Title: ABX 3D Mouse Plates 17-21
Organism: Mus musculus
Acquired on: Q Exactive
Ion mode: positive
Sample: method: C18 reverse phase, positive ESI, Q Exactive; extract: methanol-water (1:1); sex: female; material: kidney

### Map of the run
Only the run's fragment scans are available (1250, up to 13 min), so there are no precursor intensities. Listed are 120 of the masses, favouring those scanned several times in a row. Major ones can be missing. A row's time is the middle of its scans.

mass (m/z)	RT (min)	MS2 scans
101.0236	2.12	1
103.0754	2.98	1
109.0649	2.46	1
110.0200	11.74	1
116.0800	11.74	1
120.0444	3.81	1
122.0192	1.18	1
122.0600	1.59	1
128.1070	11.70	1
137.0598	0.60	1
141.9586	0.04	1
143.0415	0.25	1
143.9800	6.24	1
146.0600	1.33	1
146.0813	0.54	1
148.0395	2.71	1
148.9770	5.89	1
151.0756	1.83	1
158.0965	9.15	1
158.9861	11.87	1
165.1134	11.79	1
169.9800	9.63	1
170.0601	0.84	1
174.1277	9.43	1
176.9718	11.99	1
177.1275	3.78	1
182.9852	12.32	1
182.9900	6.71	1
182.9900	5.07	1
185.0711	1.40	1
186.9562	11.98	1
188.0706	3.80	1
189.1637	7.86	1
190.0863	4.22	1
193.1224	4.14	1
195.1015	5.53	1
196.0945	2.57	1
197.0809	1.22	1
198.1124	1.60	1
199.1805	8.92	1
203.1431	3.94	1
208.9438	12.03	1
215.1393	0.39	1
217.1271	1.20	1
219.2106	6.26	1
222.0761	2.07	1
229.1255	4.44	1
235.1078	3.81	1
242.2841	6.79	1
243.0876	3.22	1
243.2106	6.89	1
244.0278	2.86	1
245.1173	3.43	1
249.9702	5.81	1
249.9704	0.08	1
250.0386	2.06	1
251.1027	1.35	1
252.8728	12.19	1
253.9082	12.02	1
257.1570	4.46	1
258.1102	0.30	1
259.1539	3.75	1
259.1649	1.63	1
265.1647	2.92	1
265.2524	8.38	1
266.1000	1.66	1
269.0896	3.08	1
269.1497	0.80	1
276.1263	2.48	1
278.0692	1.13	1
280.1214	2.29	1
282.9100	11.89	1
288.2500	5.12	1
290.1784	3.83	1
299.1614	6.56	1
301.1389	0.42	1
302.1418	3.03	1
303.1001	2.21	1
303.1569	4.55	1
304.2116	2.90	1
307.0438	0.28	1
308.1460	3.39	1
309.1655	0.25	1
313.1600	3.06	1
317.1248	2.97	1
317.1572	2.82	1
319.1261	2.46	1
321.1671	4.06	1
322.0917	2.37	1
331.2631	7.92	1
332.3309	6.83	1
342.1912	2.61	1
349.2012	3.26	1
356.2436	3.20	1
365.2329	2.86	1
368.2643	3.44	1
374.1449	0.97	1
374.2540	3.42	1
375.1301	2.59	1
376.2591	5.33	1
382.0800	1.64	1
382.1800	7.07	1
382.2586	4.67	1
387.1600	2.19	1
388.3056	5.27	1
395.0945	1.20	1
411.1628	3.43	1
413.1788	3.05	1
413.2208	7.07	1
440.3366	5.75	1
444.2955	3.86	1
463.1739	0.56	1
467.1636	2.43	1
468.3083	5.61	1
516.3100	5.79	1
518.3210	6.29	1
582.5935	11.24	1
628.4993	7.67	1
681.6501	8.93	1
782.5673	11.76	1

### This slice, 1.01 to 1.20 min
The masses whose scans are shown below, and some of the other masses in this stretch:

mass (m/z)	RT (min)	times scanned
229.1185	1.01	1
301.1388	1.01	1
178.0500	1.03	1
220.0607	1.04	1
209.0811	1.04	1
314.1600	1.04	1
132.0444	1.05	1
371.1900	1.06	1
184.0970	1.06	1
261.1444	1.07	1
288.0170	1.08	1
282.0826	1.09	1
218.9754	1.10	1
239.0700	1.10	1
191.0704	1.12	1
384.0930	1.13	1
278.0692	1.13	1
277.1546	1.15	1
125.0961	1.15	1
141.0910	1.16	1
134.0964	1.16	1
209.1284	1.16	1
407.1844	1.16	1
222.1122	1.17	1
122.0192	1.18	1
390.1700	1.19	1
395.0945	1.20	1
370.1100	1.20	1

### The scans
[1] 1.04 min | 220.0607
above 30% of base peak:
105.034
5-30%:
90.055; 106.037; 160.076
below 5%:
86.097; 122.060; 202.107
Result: [M+H-H2O]+ of C11H11NO5; best candidate, uncertain: Benzoyl-aspartic acid, O=C(O)CC(NC(=O)c1ccccc1)C(=O)O. (p = 0.64).
Structure candidates for C11H11NO5 [M+H-H2O]+, most likely first: Benzoyl-aspartic acid, O=C(O)CC(NC(=O)c1ccccc1)C(=O)O: 64%; other: 36%
Peak formulas, by exact mass: 105.034 C7H5O+

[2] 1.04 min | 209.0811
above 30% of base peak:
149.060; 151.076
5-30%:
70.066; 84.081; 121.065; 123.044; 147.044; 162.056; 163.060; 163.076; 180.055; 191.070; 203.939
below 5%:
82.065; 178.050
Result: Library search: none. Formula: undetermined. Mass differences fit CH2O2 to 163.076, C2H4O2 to 149.060. Low-mass fragments fit 151.076 C9H11O2+, 123.044 C7H7O2+, 121.065 C8H9O+, 70.066 C4H8N+.

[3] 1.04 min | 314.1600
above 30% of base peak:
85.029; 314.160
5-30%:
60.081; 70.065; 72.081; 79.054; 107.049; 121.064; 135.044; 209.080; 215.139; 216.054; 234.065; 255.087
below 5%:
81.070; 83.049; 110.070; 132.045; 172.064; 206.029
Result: Composition C15H24NO6+; not identified further. (p = 1.00). Likely class: Fatty Acyls.
Peak formulas, by exact mass: 60.081 C3H10N+; 70.065 C4H8N+; 72.081 C4H10N+; 79.054 C6H7+; 85.029 C4H5O2+; 107.049 C7H7O+; 121.064 C8H9O+; 132.045 C8H6NO+; 135.044 C8H7O2+; 209.080 C11H13O4+; 255.087 C12H15O6+ loss of C3H9N; 314.160 C15H24NO6+ precursor

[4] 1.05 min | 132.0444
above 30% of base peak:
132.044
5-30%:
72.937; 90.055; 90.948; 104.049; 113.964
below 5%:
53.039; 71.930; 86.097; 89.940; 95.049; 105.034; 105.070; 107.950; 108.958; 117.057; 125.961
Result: Best ion formula, uncertain: C8H6NO+. The call may need more than this one scan.

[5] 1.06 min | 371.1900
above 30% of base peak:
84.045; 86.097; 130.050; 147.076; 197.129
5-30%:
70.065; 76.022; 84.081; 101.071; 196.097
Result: C16H27N4O6+; most likely C16H26N4O6 as [M+H]+. No structure assigned. (p = 0.79). Likely class: Carboxylic acids and derivatives.
Structure candidates for C16H26N4O6 [M+H]+, most likely first: CC(C)CC(NC(=O)C1CCC(=O)N1)C(=O)NC(CCC(N)=O)C(=O)O (in silico): 7%; CCC(C)C(NC(=O)C1CCC(=O)N1)C(=O)NC(CCC(N)=O)C(=O)O (in silico): 5%; other: 88%
Peak formulas, by exact mass: 70.065 C4H8N+; 84.045 C4H6NO+; 84.081 C5H10N+; 86.097 C5H12N+; 101.071 C4H9N2O+; 130.050 C5H8NO3+; 147.076 C5H11N2O3+; 196.097 C10H14NO3+; 197.129 C10H17N2O2+

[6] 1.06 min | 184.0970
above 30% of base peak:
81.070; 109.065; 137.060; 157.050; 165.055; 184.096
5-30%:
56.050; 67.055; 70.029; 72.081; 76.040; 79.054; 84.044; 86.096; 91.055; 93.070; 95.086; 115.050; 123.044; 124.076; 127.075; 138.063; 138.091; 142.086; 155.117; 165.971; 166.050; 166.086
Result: Composition C9H14NO3+; not identified further. (p = 0.99).
Peak formulas, by exact mass: 56.050 C3H6N+; 67.055 C5H7+; 70.029 C3H4NO+; 72.081 C4H10N+; 76.040 C2H6NO2+; 79.054 C6H7+; 81.070 C6H9+; 84.044 C4H6NO+; 86.096 C5H12N+ loss of C4H2O3; 91.055 C7H7+ loss of C2H7NO3; 93.070 C7H9+ loss of C2H5NO3; 95.086 C7H11+ loss of C2H3NO3; 109.065 C7H9O+ loss of C2H5NO2; 123.044 C7H7O2+ loss of C2H7NO; 124.076 C7H10NO+ loss of C2H4O2; 127.075 C7H11O2+ loss of C2H3NO; 137.060 C8H9O2+ loss of CH5NO; 138.091 C8H12NO+ loss of CH2O2; 142.086 C7H12NO2+ loss of C2H2O; 166.086 C9H12NO2+ loss of H2O; 184.096 C9H14NO3+ precursor

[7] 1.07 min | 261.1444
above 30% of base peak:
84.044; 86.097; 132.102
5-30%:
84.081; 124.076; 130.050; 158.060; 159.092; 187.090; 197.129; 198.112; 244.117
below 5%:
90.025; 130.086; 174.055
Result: Formula C11H20N2O5, ion [M+H]+. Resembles gamma-Glutamylleucine (CC(C)CC(N=C(O)CCC(N)C(=O)O)C(=O)O) but not peak for peak; possibly an isomer. (Organic acids and derivatives / Carboxylic acids and derivatives).
Peak formulas, by exact mass: 84.044 C4H6NO+; 86.097 C5H12N+; 130.050 C5H8NO3+; 132.102 C6H14NO2+; 198.112 C10H16NO3+ loss of CH5NO2; 244.117 C11H18NO5+ loss of NH3

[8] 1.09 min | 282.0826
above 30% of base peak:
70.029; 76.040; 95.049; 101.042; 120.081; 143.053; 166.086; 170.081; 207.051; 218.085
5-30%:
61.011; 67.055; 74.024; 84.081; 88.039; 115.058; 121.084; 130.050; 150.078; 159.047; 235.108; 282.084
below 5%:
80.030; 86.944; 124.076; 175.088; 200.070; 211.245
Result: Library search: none. Tentative formulas, best first: C10H20NO4S2+ 0.75. The first would be C10H19NO4S2 as [M+H]+. Under C10H20NO4S2+: fragment formulas: 218.085 C9H16NO3S+, 207.051 C8H15O2S2+, 170.081 C8H12NO3+, 166.086 C9H12NO2+, 159.047 C7H11O2S+, 143.053 C7H11OS+, 130.050 C5H8NO3+, 124.076 C7H10NO+, 120.081 C8H10N+, 115.058 C6H11S+, 101.042 C5H9S+, 95.049 C6H7O+, 88.039 C3H6NO2+, 84.081 C5H10N+, 76.040 C2H6NO2+, 74.024 C2H4NO2+, 70.029 C3H4NO+, 67.055 C5H7+, 61.011 C2H5S+. Mass differences fit C2H5NO2 to 207.051.

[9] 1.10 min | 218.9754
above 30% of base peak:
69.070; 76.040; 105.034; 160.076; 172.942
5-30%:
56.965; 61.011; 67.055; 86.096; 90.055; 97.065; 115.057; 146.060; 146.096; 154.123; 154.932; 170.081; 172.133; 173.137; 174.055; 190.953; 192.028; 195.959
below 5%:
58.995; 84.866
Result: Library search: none. Formula: undetermined.

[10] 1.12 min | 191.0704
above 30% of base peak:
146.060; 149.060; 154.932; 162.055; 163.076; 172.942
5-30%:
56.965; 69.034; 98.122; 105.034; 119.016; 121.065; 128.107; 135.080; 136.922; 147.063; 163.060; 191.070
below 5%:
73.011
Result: Best ion formula, uncertain: C11H11O3+. Much of the strong signal is not assigned to this ion.

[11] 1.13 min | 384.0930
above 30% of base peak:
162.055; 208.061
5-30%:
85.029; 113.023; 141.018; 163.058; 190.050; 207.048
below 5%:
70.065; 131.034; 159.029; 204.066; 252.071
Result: C16H18NO10+; most likely C16H17NO10 as [M+H]+. No structure assigned. (p = 0.98). Likely class: Organooxygen compounds.
Peak formulas, by exact mass: 85.029 C4H5O2+; 113.023 C5H5O3+; 141.018 C6H5O4+; 162.055 C9H8NO2+; 190.050 C10H8NO3+; 208.061 C10H10NO4+

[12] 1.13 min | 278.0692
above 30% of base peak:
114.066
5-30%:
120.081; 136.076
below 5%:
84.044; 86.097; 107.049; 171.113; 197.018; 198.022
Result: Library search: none. Formula: undetermined. Low-mass fragments fit 136.076 C8H10NO+, 120.081 C8H10N+, 114.066 C4H8N3O+.

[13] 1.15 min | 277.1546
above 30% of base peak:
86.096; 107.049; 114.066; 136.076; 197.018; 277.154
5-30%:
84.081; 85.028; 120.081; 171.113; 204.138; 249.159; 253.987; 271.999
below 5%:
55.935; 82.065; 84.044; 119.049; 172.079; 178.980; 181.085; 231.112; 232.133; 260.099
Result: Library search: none. Formula: undetermined. Mass differences fit CO to 249.159. Low-mass fragments fit 136.076 C8H10NO+, 120.081 C8H10N+, 114.066 C4H8N3O+, 107.049 C7H7O+, 86.096 C5H12N+, 85.028 C4H5O2+, 84.081 C5H10N+.

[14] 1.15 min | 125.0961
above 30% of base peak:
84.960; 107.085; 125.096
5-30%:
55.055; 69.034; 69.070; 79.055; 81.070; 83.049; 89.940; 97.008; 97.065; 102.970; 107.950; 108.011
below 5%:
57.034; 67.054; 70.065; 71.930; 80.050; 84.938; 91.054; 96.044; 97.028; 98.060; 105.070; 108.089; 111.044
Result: Composition C8H13O+; not identified further. (p = 0.97).
Peak formulas, by exact mass: 55.055 C4H7+ loss of C4H6O; 57.034 C3H5O+ loss of C5H8; 67.054 C5H7+ loss of C3H6O; 69.034 C4H5O+ loss of C4H8; 69.070 C5H9+ loss of C3H4O; 79.055 C6H7+ loss of C2H6O; 81.070 C6H9+ loss of C2H4O; 83.049 C5H7O+ loss of C3H6; 91.054 C7H7+; 97.065 C6H9O+ loss of C2H4; 107.085 C8H11+ loss of H2O; 125.096 C8H13O+ precursor

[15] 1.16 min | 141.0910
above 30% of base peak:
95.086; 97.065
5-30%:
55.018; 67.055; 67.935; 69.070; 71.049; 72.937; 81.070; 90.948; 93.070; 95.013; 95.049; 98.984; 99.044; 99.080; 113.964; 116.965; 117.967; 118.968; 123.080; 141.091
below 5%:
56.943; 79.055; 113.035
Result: Composition C8H13O2+; not identified further. (p = 0.99).
Peak formulas, by exact mass: 55.018 C3H3O+ loss of C5H10O; 67.055 C5H7+ loss of C3H6O2; 69.070 C5H9+ loss of C3H4O2; 71.049 C4H7O+ loss of C4H6O; 79.055 C6H7+ loss of C2H6O2; 81.070 C6H9+ loss of C2H4O2; 93.070 C7H9+ loss of CH4O2; 95.049 C6H7O+ loss of C2H6O; 95.086 C7H11+ loss of CH2O2; 97.065 C6H9O+ loss of C2H4O; 99.044 C5H7O2+ loss of C3H6; 99.080 C6H11O+ loss of C2H2O; 123.080 C8H11O+ loss of H2O; 141.091 C8H13O2+ precursor

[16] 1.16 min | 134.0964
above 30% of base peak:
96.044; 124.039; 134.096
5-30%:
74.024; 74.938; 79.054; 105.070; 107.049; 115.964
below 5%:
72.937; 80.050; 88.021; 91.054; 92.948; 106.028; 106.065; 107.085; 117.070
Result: Best ion formula, uncertain: C9H12N+. Much of the strong signal is not assigned to this ion.

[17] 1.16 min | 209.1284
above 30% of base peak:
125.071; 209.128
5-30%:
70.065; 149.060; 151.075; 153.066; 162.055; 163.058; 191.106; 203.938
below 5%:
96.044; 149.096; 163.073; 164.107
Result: Composition C11H17N2O2+; not identified further. (p = 0.97).
Peak formulas, by exact mass: 70.065 C4H8N+; 125.071 C6H9N2O+ loss of C5H8O; 149.060 C9H9O2+ loss of C2H8N2; 151.075 C9H11O2+ loss of C2H6N2; 153.066 C7H9N2O2+ loss of C4H8; 209.128 C11H17N2O2+ precursor

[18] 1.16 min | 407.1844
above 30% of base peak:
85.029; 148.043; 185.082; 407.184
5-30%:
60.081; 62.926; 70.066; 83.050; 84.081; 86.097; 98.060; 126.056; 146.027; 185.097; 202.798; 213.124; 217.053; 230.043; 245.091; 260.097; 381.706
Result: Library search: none. Tentative formulas, best first: C17H31N2O7S+ 0.13; C19H28N4O4P+ 0.09. Low-mass fragments fit 126.056 C6H8NO2+, 98.060 C5H8NO+, 86.097 C5H12N+, 85.029 C4H5O2+, 84.081 C5H10N+, 83.050 C5H7O+, 70.066 C4H8N+, 60.081 C3H10N+.

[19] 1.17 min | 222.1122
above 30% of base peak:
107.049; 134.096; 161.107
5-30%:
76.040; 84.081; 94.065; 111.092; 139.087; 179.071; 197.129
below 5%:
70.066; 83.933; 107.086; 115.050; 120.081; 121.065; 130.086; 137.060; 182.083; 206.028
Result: Best ion formula, uncertain: C12H16NO3+. (p = 0.71).
Peak formulas, by exact mass: 70.066 C4H8N+; 76.040 C2H6NO2+; 84.081 C5H10N+; 94.065 C6H8N+; 107.049 C7H7O+; 107.086 C8H11+; 120.081 C8H10N+; 134.096 C9H12N+ loss of C3H4O3; 179.071 C10H11O3+ loss of C2H5N

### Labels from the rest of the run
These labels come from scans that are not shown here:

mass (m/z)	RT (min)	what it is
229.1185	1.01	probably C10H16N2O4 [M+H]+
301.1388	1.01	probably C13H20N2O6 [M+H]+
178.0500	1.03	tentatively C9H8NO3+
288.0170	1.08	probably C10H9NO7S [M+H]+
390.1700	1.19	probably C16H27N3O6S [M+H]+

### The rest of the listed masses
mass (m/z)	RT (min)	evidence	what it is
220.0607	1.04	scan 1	tentatively Benzoyl-aspartic acid, C11H11NO5 [M+H-H2O]+
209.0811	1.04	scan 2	unlabelled
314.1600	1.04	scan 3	C15H24NO6+
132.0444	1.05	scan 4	tentatively C8H6NO+
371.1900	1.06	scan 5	probably C16H26N4O6 [M+H]+
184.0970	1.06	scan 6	C9H14NO3+
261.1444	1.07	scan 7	tentatively gamma-Glutamylleucine or an isomer, C11H20N2O5 [M+H]+
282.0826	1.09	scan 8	unlabelled
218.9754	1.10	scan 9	unlabelled
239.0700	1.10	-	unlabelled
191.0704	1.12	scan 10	tentatively C11H11O3+ (the spectrum may be mixed)
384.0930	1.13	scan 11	probably C16H17NO10 [M+H]+
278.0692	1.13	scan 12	unlabelled
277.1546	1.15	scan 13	unlabelled
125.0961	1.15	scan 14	C8H13O+
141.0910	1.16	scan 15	C8H13O2+
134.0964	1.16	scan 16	tentatively C9H12N+ (the spectrum may be mixed)
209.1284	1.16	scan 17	C11H17N2O2+
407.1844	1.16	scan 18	unlabelled
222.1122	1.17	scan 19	tentatively C12H16NO3+
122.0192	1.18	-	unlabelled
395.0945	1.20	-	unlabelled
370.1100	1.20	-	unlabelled